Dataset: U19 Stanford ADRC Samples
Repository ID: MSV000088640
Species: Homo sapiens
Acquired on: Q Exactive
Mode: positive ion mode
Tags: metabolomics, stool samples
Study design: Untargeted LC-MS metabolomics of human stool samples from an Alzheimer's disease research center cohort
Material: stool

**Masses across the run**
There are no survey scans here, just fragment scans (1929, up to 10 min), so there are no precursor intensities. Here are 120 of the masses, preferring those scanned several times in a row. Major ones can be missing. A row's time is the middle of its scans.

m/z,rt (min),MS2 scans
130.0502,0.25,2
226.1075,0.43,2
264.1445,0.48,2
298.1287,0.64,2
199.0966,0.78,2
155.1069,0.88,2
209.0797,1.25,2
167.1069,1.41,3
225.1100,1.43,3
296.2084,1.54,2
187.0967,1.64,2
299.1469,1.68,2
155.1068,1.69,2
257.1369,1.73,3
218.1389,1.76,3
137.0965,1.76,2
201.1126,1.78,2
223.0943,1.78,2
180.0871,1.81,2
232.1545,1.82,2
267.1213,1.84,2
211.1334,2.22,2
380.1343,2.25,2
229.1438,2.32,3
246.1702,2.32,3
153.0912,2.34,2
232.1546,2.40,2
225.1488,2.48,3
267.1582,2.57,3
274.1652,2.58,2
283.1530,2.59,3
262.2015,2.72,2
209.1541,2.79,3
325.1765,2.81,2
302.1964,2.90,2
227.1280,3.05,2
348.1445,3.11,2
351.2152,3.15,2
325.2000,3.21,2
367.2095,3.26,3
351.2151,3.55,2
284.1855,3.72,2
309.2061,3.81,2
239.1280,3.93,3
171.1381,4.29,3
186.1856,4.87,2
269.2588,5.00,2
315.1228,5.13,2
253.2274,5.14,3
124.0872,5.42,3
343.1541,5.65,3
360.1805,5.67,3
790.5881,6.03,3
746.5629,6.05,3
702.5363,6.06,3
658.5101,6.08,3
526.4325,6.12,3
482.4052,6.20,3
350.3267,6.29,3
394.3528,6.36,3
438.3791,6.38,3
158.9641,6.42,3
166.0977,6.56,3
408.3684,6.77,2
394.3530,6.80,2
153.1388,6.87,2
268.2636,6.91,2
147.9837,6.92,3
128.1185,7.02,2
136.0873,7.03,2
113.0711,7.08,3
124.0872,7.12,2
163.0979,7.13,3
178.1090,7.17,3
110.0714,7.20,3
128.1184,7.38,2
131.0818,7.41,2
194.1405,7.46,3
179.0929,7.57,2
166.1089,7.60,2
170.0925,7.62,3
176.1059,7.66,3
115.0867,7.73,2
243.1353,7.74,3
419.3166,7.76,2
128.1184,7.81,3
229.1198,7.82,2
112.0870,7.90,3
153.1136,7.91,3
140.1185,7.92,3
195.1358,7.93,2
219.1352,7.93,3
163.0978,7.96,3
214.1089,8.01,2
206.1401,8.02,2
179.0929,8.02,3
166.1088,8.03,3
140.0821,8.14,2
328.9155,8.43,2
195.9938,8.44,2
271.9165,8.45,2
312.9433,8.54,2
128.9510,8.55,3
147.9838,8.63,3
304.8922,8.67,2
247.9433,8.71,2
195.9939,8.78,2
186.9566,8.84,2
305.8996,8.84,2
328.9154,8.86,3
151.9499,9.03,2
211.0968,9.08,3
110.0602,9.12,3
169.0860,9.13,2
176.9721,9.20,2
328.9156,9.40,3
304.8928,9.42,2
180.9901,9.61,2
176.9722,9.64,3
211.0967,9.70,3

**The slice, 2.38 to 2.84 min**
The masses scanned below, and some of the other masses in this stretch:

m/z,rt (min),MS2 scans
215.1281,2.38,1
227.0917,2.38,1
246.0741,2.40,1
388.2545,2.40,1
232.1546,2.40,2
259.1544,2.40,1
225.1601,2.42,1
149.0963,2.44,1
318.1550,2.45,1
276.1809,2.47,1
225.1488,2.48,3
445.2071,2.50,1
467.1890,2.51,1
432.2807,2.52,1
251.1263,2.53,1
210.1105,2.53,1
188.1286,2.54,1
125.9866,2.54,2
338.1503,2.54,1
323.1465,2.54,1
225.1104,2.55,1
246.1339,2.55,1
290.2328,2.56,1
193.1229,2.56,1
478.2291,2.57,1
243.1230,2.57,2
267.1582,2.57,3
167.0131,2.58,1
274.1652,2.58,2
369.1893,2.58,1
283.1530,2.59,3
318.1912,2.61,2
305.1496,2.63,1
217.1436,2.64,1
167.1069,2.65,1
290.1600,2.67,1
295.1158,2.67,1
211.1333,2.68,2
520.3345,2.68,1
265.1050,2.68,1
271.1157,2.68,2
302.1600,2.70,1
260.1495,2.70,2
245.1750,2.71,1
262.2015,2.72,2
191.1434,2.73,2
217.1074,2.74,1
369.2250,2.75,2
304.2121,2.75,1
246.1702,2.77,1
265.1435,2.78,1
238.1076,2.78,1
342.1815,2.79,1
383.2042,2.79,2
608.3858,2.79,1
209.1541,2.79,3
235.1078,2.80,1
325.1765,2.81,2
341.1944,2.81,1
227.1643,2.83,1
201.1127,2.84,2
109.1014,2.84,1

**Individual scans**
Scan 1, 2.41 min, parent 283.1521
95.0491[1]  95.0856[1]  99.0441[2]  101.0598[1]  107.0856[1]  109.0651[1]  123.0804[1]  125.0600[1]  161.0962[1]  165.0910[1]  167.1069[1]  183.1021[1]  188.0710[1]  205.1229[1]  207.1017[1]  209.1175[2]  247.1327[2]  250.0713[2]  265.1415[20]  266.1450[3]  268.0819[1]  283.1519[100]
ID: Neutral losses: H2O to 265.1415. Formula candidates: C13H24NaO5+, score 0.59. Top candidate: [M+Na]+ of C13H24O5. Assuming C13H24NaO5+: peaks explained: 265.1415 C13H22NaO4+, 209.1175 C12H17O3+, 205.1229 C13H17O2+, 183.1021 C10H15O3+, 165.0910 C10H13O2+, 125.0600 C7H9O2+, 123.0804 C8H11O+, 109.0651 C7H9O+, 107.0856 C8H11+, 101.0598 C5H9O2+, 99.0441 C5H7O2+, 95.0856 C7H11+, 95.0491 C6H7O+.

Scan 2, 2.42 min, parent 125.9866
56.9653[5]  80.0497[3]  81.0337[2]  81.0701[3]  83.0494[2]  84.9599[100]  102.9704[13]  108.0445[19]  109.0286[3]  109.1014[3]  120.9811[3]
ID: Reads as calcium adduct ion (CaC3H4NO2+). Confidence 0.65.

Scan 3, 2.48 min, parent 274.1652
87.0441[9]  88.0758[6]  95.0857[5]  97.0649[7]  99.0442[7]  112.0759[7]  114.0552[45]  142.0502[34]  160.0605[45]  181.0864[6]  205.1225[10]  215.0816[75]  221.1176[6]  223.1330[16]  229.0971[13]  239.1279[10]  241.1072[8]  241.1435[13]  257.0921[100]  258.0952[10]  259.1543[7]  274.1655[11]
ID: Tentative composition C13H24NO5+. A better scan would help confirm this. Much of the strong signal is not assigned to this ion.

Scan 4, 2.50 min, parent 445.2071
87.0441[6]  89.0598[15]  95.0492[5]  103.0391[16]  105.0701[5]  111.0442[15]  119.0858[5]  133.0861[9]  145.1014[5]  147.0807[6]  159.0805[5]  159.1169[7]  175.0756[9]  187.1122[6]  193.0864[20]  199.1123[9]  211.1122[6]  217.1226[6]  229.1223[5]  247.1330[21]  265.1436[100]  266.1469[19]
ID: Level 3: C21H32O10 | [M+H]+ | CC(C=CC1(O)C2(C)COC1(C)CC(OC1OC(CO)C(O)C(O)C1O)C2)=CC(=O)O or isomer. Compound class: Lipids and lipid-like molecules > Prenol lipids.
Annotated peaks:
  265.1436: C15H21O4+
  247.1330: C15H19O3+
  229.1223: C15H17O2+
  217.1226: C14H17O2+
  211.1122: C15H15O+
  199.1123: C14H15O+
  193.0864: C11H13O3+
  187.1122: C13H15O+
  175.0756: C11H11O2+
  159.1169: C12H15+
  159.0805: C11H11O+
  147.0807: C10H11O+
  145.1014: C11H13+
  119.0858: C9H11+
  111.0442: C6H7O2+
  105.0701: C8H9+
  95.0492: C6H7O+

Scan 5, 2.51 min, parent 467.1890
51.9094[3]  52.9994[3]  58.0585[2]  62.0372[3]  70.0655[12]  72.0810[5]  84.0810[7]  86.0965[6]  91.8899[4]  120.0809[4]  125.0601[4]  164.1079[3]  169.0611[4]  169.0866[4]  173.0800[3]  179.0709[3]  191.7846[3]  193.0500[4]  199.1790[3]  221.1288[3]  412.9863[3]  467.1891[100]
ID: Elutes with scan 4, and together they fit one molecule, C21H32O10, as [M+H]+ there and [M+Na]+ here. Without that clue: By mass alone: 169.0866 C9H13O3+, 169.0611 C7H9N2O3+, 164.1079 C10H14NO+, 125.0601 C7H9O2+, 120.0809 C8H10N+, 86.0965 C5H12N+, 84.0810 C5H10N+, 72.0810 C4H10N+, 70.0655 C4H8N+. Commonly read as 120.0809 (phenylalanine immonium), 86.0965 (leucine or isoleucine immonium), 84.0810 (lysine or pipecolate immonium), though other structures fit.

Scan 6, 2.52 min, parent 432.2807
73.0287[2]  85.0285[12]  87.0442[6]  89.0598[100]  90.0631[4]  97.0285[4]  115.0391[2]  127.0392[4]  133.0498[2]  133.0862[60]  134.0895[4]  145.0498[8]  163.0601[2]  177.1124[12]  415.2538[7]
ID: [M+NH4]+ of C18H38O10, probably Nonaethylene glycol, OCCOCCOCCOCCOCCOCCOCCOCCOCCO. Confidence 0.86. Class: Organooxygen compounds.
Annotated peaks:
  415.2538: C18H39O10+
  177.1124: C8H17O4+
  145.0498: C6H9O4+
  133.0862: C6H13O3+
  127.0392: C6H7O3+
  89.0598: C4H9O2+
  87.0442: C4H7O2+
  85.0285: C4H5O2+
Chance of each structure for C18H38O10 [M+NH4]+:
  0.86 Nonaethylene glycol, OCCOCCOCCOCCOCCOCCOCCOCCOCCO
  0.14 other

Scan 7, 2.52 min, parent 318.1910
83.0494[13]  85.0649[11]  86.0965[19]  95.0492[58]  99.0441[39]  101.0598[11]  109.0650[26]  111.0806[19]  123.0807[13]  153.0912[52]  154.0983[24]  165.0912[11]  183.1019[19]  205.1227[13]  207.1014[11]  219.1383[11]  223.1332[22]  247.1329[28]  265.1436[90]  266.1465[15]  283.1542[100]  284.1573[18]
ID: Likely formula C15H24O6 ([M+NH4]+, ion C15H28NO6+). Confidence 0.96.
Annotated peaks:
  283.1542: C15H23O5+
  265.1436: C15H21O4+
  247.1329: C15H19O3+
  223.1332: C13H19O3+
  219.1383: C14H19O2+
  207.1014: C12H15O3+
  205.1227: C13H17O2+
  183.1019: C10H15O3+
  165.0912: C10H13O2+
  153.0912: C9H13O2+
  123.0807: C8H11O+
  111.0806: C7H11O+
  109.0650: C7H9O+
  101.0598: C5H9O2+
  99.0441: C5H7O2+
  95.0492: C6H7O+
  85.0649: C5H9O+
  83.0494: C5H7O+

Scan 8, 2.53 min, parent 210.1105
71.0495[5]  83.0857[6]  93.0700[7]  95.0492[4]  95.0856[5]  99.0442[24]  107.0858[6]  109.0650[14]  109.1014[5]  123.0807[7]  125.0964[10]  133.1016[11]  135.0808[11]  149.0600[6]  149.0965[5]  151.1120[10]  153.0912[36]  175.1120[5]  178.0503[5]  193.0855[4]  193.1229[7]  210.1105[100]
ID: Composition C9H17NNaO3+; not identified further. This ion alone may not settle the call. Confidence 0.96.
Annotated peaks:
  210.1105: C9H17NNaO3+ precursor
  153.0912: C9H13O2+
  135.0808: C9H11O+
  125.0964: C8H13O+
  123.0807: C8H11O+
  109.1014: C8H13+
  109.0650: C7H9O+
  107.0858: C8H11+
  99.0442: C5H7O2+
  95.0856: C7H11+
  95.0492: C6H7O+
  93.0700: C7H9+
  83.0857: C6H11+
  71.0495: C4H7O+

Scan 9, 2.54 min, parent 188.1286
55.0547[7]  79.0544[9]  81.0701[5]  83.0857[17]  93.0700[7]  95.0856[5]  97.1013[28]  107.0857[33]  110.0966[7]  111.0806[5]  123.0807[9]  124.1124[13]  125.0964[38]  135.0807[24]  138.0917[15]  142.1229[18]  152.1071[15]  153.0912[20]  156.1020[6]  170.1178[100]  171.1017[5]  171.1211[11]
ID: [M+H]+ of C9H17NO3; best candidate, uncertain: 9-amino-9-oxononanoic acid, NC(=O)CCCCCCCC(=O)O. Confidence 0.51.
Annotated peaks:
  171.1017: C9H15O3+
  170.1178: C9H16NO2+
  156.1020: C8H14NO2+
  153.0912: C9H13O2+
  152.1071: C9H14NO+
  142.1229: C8H16NO+
  138.0917: C8H12NO+
  135.0807: C9H11O+
  125.0964: C8H13O+
  124.1124: C8H14N+
  123.0807: C8H11O+
  111.0806: C7H11O+
  110.0966: C7H12N+
  107.0857: C8H11+
  97.1013: C7H13+
  95.0856: C7H11+
  93.0700: C7H9+
  83.0857: C6H11+
  81.0701: C6H9+
  79.0544: C6H7+
  55.0547: C4H7+
Chance of each structure for C9H17NO3 [M+H]+:
  0.51 9-amino-9-oxononanoic acid, NC(=O)CCCCCCCC(=O)O
  0.07 8-amino-7-oxononanoic acid, CC(N)C(=O)CCCCCC(=O)O
  0.05 8-amino-2-methyl-8-oxooctanoic acid, CC(CCCCCC(N)=O)C(=O)O
  0.37 other

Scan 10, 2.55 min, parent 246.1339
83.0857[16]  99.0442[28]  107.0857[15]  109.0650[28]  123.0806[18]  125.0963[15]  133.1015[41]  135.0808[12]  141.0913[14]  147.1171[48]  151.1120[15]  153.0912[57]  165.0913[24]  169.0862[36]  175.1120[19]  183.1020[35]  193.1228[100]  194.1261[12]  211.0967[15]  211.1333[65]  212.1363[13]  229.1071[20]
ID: Likely formula C11H16O5 ([M+NH4]+, ion C11H20NO5+). Confidence 0.77.
Annotated peaks:
  229.1071: C11H17O5+
  211.0967: C11H15O4+
  183.1020: C10H15O3+
  169.0862: C9H13O3+
  165.0913: C10H13O2+
  153.0912: C9H13O2+
  151.1120: C10H15O+
  141.0913: C8H13O2+
  135.0808: C9H11O+
  133.1015: C10H13+
  125.0963: C8H13O+
  123.0806: C8H11O+
  109.0650: C7H9O+
  107.0857: C8H11+
  99.0442: C5H7O2+
  83.0857: C6H11+

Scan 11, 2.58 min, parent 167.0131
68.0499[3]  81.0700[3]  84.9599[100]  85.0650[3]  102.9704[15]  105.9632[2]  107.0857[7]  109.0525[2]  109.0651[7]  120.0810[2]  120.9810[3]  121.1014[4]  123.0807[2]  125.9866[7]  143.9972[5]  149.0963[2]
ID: Reads as calcium adduct ion (CaC5H7N2O2+). Confidence 0.54.

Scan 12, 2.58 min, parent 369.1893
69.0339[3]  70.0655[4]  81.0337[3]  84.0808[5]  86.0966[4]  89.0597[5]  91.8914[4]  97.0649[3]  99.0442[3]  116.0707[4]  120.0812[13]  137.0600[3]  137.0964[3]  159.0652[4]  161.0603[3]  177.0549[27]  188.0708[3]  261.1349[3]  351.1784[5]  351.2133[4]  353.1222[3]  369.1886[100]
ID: Neutral losses: H2O to 351.1784. By mass alone: 137.0964 C9H13O+, 120.0812 C8H10N+, 116.0707 C5H10NO2+, 99.0442 C5H7O2+, 97.0649 C6H9O+, 89.0597 C4H9O2+, 86.0966 C5H12N+, 84.0808 C5H10N+, 81.0337 C5H5O+, 70.0655 C4H8N+, 69.0339 C4H5O+. Commonly read as 120.0812 (phenylalanine immonium), 89.0597 (polyethylene glycol unit), 86.0966 (leucine or isoleucine immonium), though other structures fit.

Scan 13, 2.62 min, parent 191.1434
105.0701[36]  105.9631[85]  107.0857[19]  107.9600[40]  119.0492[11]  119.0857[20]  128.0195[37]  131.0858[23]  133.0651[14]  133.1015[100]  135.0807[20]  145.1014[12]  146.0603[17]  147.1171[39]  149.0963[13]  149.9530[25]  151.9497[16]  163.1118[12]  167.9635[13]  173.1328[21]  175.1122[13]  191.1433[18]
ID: Composition C13H19O+; not identified further. Confidence 0.98.
Annotated peaks:
  191.1433: C13H19O+ precursor
  175.1122: C12H15O+
  173.1328: C13H17+
  163.1118: C11H15O+
  149.0963: C10H13O+
  147.1171: C11H15+
  145.1014: C11H13+
  135.0807: C9H11O+
  133.1015: C10H13+
  133.0651: C9H9O+
  131.0858: C10H11+
  119.0857: C9H11+
  119.0492: C8H7O+
  107.0857: C8H11+
  105.0701: C8H9+

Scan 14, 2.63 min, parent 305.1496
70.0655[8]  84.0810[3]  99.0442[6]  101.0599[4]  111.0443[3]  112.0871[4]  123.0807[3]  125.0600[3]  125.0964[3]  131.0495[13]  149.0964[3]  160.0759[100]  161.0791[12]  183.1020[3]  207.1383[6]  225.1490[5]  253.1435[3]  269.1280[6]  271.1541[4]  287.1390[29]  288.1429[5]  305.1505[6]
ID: Likely formula C16H20N2O4 ([M+H]+, ion C16H21N2O4+). Confidence 0.94. Class: Indoles and derivatives.
Annotated peaks:
  305.1505: C16H21N2O4+ precursor
  287.1390: C16H19N2O3+
  269.1280: C16H17N2O2+
  207.1383: C13H19O2+
  160.0759: C10H10NO+
  131.0495: C9H7O+
  99.0442: C5H7O2+
  70.0655: C4H8N+
Chance of each structure for C16H20N2O4 [M+H]+:
  0.20 O=C(O)CCCCC(=O)NCCc1c[nH]c2ccc(O)cc12 (in silico)
  0.80 other

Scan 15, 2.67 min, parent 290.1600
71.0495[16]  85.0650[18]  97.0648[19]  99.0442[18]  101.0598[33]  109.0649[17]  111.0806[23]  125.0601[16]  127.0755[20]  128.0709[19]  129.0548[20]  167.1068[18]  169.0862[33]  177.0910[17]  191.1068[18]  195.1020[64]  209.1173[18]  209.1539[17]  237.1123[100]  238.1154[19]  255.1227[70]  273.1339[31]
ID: Composition C13H24NO6+; not identified further. Confidence 1.00.
Annotated peaks:
  273.1339: C13H21O6+
  255.1227: C13H19O5+
  237.1123: C13H17O4+
  209.1173: C12H17O3+
  195.1020: C11H15O3+
  191.1068: C12H15O2+
  177.0910: C11H13O2+
  169.0862: C9H13O3+
  167.1068: C10H15O2+
  129.0548: C6H9O3+
  127.0755: C7H11O2+
  125.0601: C7H9O2+
  111.0806: C7H11O+
  109.0649: C7H9O+
  101.0598: C5H9O2+
  99.0442: C5H7O2+
  97.0648: C6H9O+
  85.0650: C5H9O+
  71.0495: C4H7O+

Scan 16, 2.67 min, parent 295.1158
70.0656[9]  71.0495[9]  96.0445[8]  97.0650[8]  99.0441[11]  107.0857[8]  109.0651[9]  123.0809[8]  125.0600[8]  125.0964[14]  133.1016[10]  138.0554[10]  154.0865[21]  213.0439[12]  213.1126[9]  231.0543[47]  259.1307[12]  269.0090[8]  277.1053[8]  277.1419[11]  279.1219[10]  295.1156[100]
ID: Neutral losses: H2O to 277.1053. By mass alone: 154.0865 C8H12NO2+, 138.0554 C7H8NO2+, 133.1016 C10H13+, 125.0964 C8H13O+, 125.0600 C7H9O2+, 123.0809 C8H11O+, 109.0651 C7H9O+, 107.0857 C8H11+, 99.0441 C5H7O2+, 97.0650 C6H9O+, 96.0445 C5H6NO+, 71.0495 C4H7O+, 70.0656 C4H8N+. Commonly read as 70.0656 (proline immonium), though other structures fit.

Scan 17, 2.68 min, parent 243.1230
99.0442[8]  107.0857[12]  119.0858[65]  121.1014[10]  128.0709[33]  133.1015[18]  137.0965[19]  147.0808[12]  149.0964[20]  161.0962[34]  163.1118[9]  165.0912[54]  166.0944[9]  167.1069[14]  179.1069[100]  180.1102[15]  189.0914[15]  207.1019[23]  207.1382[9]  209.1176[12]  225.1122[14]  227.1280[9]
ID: Likely formula C12H18O5 ([M+H]+, ion C12H19O5+). Confidence 0.94.
Annotated peaks:
  225.1122: C12H17O4+
  207.1019: C12H15O3+
  189.0914: C12H13O2+
  179.1069: C11H15O2+
  167.1069: C10H15O2+
  165.0912: C10H13O2+
  163.1118: C11H15O+
  161.0962: C11H13O+
  149.0964: C10H13O+
  147.0808: C10H11O+
  137.0965: C9H13O+
  133.1015: C10H13+
  121.1014: C9H13+
  119.0858: C9H11+
  107.0857: C8H11+
  99.0442: C5H7O2+

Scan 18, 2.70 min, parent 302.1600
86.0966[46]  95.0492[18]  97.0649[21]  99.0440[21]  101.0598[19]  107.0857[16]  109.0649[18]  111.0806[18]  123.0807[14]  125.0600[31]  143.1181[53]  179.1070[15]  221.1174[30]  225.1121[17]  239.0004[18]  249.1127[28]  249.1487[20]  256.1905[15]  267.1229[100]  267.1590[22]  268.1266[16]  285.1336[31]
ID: Composition C14H24NO6+; not identified further. Confidence 0.99.
Annotated peaks:
  285.1336: C14H21O6+
  267.1229: C14H19O5+
  249.1127: C14H17O4+
  225.1121: C12H17O4+
  221.1174: C13H17O3+
  179.1070: C11H15O2+
  125.0600: C7H9O2+
  123.0807: C8H11O+
  111.0806: C7H11O+
  109.0649: C7H9O+
  107.0857: C8H11+
  101.0598: C5H9O2+
  99.0440: C5H7O2+
  97.0649: C6H9O+
  95.0492: C6H7O+

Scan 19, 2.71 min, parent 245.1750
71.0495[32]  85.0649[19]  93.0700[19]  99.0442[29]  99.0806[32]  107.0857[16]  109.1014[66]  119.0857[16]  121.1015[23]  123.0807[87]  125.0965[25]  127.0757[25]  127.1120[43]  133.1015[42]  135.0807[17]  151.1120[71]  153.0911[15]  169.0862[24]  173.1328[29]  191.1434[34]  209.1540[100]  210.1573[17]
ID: Likely formula C13H24O4 ([M+H]+, ion C13H25O4+). Confidence 0.93.
Annotated peaks:
  209.1540: C13H21O2+
  191.1434: C13H19O+
  173.1328: C13H17+
  151.1120: C10H15O+
  133.1015: C10H13+
  127.1120: C8H15O+
  127.0757: C7H11O2+
  125.0965: C8H13O+
  123.0807: C8H11O+
  121.1015: C9H13+
  119.0857: C9H11+
  109.1014: C8H13+
  107.0857: C8H11+
  99.0806: C6H11O+
  99.0442: C5H7O2+
  93.0700: C7H9+
  85.0649: C5H9O+
  71.0495: C4H7O+

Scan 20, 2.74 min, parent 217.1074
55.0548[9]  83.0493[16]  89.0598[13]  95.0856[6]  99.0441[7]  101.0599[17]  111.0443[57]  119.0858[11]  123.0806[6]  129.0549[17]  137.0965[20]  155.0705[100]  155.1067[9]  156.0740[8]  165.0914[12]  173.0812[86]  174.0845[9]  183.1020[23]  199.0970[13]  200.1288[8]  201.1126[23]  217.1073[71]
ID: Composition C10H17O5+; not identified further. Confidence 0.99.
Annotated peaks:
  217.1073: C10H17O5+ precursor
  199.0970: C10H15O4+
  173.0812: C8H13O4+
  155.1067: C9H15O2+
  155.0705: C8H11O3+
  137.0965: C9H13O+
  129.0549: C6H9O3+
  123.0806: C8H11O+
  119.0858: C9H11+
  111.0443: C6H7O2+
  101.0599: C5H9O2+
  99.0441: C5H7O2+
  95.0856: C7H11+
  89.0598: C4H9O2+
  83.0493: C5H7O+
  55.0548: C4H7+

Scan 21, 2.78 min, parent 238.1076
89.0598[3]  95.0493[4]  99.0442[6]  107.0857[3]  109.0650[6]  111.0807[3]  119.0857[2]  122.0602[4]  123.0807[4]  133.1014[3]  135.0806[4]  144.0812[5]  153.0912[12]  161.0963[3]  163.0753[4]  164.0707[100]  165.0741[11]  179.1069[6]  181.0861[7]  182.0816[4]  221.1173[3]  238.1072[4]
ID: Likely formula C12H15NO4 ([M+H]+, ion C12H16NO4+). Confidence 0.96.
Annotated peaks:
  238.1072: C12H16NO4+ precursor
  181.0861: C10H13O3+
  179.1069: C11H15O2+
  164.0707: C9H10NO2+
  163.0753: C10H11O2+
  153.0912: C9H13O2+
  144.0812: C10H10N+
  123.0807: C8H11O+
  122.0602: C7H8NO+
  109.0650: C7H9O+
  99.0442: C5H7O2+
  95.0493: C6H7O+

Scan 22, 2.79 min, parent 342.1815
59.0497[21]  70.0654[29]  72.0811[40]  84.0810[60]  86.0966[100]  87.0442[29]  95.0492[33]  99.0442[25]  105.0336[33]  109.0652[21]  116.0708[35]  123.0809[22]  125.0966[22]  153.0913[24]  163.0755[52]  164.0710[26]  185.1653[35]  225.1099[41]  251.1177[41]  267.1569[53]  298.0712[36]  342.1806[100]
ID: Neutral losses: C3H9NO2 to 251.1177. By mass alone: 125.0966 C8H13O+, 123.0809 C8H11O+, 116.0708 C5H10NO2+, 109.0652 C7H9O+, 99.0442 C5H7O2+, 95.0492 C6H7O+, 87.0442 C4H7O2+, 86.0966 C5H12N+, 84.0810 C5H10N+, 72.0811 C4H10N+, 70.0654 C4H8N+, 59.0497 C3H7O+. Commonly read as 86.0966 (leucine or isoleucine immonium), 84.0810 (lysine or pipecolate immonium), 70.0654 (proline immonium), though other structures fit.

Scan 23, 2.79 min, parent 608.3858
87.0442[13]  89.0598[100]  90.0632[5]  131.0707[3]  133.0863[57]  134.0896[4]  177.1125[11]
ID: C26H54O14, [M+NH4]+: HO-PEG13-OH or an isomer (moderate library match). C(COCCO)OCCOCCOCCOCCOCCOCCOCCOCCOCCOCCOCCO.
Annotated peaks:
  177.1125: C8H17O4+
  133.0863: C6H13O3+
  89.0598: C4H9O2+
  87.0442: C4H7O2+

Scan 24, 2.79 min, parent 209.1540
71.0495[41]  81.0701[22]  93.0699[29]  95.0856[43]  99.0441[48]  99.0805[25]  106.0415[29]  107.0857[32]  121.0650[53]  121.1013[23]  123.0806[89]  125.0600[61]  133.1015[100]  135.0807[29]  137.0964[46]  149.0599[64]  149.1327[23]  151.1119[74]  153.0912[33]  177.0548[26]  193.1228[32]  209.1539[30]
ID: Appears at about the same time as scan 19, and together they fit one molecule, C13H24O4, as [M+H]+ there and [M+H-2H2O]+ here. So this ion is probably C13H21O2+.
Annotated peaks:
  209.1539: C13H21O2+ precursor
  193.1228: C12H17O2+
  153.0912: C9H13O2+
  151.1119: C10H15O+
  149.1327: C11H17+
  137.0964: C9H13O+
  135.0807: C9H11O+
  133.1015: C10H13+
  125.0600: C7H9O2+
  123.0806: C8H11O+
  121.1013: C9H13+
  121.0650: C8H9O+
  107.0857: C8H11+
  106.0415: C7H6O+•
  99.0805: C6H11O+
  99.0441: C5H7O2+
  95.0856: C7H11+
  93.0699: C7H9+
  81.0701: C6H9+
  71.0495: C4H7O+
Chance of each structure for C13H20O2 [M+H]+:
  0.08 CC(=O)C=CC12OC1(C)CCCC2(C)C
  0.08 CC(=O)C=CC1C(C)=CC(O)CC1(C)C
  0.03 CC(=O)C=CC1C(C)=CCC(O)C1(C)C
  0.81 other

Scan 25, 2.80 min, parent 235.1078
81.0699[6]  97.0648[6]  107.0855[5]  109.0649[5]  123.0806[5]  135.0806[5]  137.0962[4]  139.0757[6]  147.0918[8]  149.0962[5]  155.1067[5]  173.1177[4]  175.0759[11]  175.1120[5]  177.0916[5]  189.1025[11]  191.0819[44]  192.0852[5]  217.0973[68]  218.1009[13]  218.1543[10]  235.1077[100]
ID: Likely formula C12H14N2O3 ([M+H]+, ion C12H15N2O3+). Confidence 0.84.
Annotated peaks:
  235.1077: C12H15N2O3+ precursor
  217.0973: C12H13N2O2+
  191.0819: C10H11N2O2+
  189.1025: C11H13N2O+
  177.0916: C11H13O2+
  175.0759: C11H11O2+
  149.0962: C10H13O+
  147.0918: C9H11N2+
  139.0757: C8H11O2+
  137.0962: C9H13O+
  135.0806: C9H11O+
  123.0806: C8H11O+
  109.0649: C7H9O+
  107.0855: C8H11+
  97.0648: C6H9O+
  81.0699: C6H9+
Chance of each structure for C12H14N2O3 [M+H]+:
  0.13 4-(2-hydroxyethyl)-6,7-dimethyl-1H-quinoxaline-2,3-dione, Cc1cc2[nH]c(=O)c(=O)n(CCO)c2cc1C
  0.87 other

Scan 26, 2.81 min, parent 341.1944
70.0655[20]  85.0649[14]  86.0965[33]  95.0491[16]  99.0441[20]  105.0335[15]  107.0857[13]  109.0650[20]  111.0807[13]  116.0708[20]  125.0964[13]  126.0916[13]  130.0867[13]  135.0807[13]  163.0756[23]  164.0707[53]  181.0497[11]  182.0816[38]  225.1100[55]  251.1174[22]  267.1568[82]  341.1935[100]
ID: By mass alone: 135.0807 C9H11O+, 130.0867 C6H12NO2+, 126.0916 C7H12NO+, 125.0964 C8H13O+, 116.0708 C5H10NO2+, 111.0807 C7H11O+, 109.0650 C7H9O+, 107.0857 C8H11+, 99.0441 C5H7O2+, 86.0965 C5H12N+, 85.0649 C5H9O+, 70.0655 C4H8N+. Commonly read as 86.0965 (leucine or isoleucine immonium), 70.0655 (proline immonium), though other structures fit.

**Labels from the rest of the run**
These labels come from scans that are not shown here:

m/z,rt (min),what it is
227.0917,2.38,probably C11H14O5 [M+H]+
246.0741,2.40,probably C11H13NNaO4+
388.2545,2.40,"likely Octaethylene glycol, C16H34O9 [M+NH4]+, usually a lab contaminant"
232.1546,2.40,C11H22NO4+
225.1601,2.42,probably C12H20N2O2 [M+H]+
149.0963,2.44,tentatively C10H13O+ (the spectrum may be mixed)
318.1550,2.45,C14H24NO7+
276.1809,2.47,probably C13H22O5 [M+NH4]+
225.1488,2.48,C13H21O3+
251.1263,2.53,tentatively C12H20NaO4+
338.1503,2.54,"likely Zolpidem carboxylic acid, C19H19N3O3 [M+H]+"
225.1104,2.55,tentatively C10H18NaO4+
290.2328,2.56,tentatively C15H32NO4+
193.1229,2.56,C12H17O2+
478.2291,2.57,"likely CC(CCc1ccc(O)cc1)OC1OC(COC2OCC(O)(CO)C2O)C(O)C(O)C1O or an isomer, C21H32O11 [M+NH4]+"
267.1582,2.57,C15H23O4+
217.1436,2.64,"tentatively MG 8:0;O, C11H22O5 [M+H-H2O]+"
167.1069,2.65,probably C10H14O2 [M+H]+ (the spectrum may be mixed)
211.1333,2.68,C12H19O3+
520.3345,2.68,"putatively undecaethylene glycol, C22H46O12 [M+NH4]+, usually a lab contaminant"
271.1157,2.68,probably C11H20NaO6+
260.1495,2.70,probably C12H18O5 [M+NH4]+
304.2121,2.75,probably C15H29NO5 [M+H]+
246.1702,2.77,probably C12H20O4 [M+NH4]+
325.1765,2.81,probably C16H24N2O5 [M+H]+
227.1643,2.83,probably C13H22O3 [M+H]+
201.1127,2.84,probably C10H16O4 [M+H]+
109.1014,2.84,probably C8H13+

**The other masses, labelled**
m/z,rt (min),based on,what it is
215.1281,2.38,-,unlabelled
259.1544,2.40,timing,probably [M+H]+ of the molecule that gives 276.1809 (C13H22O5)
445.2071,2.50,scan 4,"tentatively CC(C=CC1(O)C2(C)COC1(C)CC(OC1OC(CO)C(O)C(O)C1O)C2)=CC(=O)O or an isomer, C21H32O10 [M+H]+"
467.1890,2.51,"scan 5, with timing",probably [M+Na]+ of the molecule that gives 445.2071 (C21H32O10)
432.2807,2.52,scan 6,"likely Nonaethylene glycol, C18H38O10 [M+NH4]+, usually a lab contaminant"
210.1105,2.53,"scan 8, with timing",probably [M+Na]+ of the molecule that gives 188.1286 (tentatively 9-amino-9-oxononanoic acid)
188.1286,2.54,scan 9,"tentatively 9-amino-9-oxononanoic acid, C9H17NO3 [M+H]+"
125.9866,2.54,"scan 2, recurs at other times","probably a calcium adduct ion (perhaps background, or a peak's tail)"
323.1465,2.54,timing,probably [M+Na]+ of the molecule that gives 318.1912 (C15H24O6)
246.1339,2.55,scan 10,probably C11H16O5 [M+NH4]+
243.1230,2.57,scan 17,probably C12H18O5 [M+H]+
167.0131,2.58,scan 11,probably a calcium adduct ion
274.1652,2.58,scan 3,tentatively C13H24NO5+ (the spectrum may be mixed)
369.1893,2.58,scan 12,unlabelled
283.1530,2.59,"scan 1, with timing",probably [M+H-H2O]+ of the molecule that gives 318.1912 (C15H24O6)
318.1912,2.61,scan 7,probably C15H24O6 [M+NH4]+
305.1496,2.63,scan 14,probably C16H20N2O4 [M+H]+
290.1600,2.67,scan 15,C13H24NO6+
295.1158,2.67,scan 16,unlabelled
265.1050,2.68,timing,probably [M+Na]+ of the molecule that gives 260.1495 (C12H18O5)
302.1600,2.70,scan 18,C14H24NO6+
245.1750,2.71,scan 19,probably C13H24O4 [M+H]+
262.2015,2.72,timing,probably [M+NH4]+ of the molecule that gives 245.1750 (C13H24O4)
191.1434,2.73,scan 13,C13H19O+
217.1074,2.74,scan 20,C10H17O5+
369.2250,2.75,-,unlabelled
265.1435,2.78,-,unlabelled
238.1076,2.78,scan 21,probably C12H15NO4 [M+H]+
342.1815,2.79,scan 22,unlabelled
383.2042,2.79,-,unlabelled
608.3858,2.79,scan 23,"tentatively HO-PEG13-OH or an isomer, C26H54O14 [M+NH4]+, usually a lab contaminant"
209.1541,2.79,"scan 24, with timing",probably [M+H-2H2O]+ of the molecule that gives 245.1750 (C13H24O4)
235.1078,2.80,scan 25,probably C12H14N2O3 [M+H]+
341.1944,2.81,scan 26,unlabelled

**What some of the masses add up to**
- At 2.47 min, 2 masses probably come from one molecule, C13H22O5: 276.1809 [M+NH4]+ and 259.1544 [M+H]+.
- At 2.50 min, 2 masses probably come from one molecule, tentatively CC(C=CC1(O)C2(C)COC1(C)CC(OC1OC(CO)C(O)C(O)C1O)C2)=CC(=O)O or an isomer (C21H32O10): 445.2071 [M+H]+ and 467.1890 [M+Na]+.
- At 2.54 min, 2 masses probably come from one molecule, tentatively 9-amino-9-oxononanoic acid (C9H17NO3): 188.1286 [M+H]+ and 210.1105 [M+Na]+.
- At 2.61 min, 3 masses probably come from one molecule, C15H24O6: 318.1912 [M+NH4]+, 323.1465 [M+Na]+ and 283.1530 [M+H-H2O]+.
- At 2.70 min, 2 masses probably come from one molecule, C12H18O5: 260.1495 [M+NH4]+ and 265.1050 [M+Na]+.
- At 2.71 min, 3 masses probably come from one molecule, C13H24O4: 245.1750 [M+H]+, 262.2015 [M+NH4]+ and 209.1541 [M+H-2H2O]+.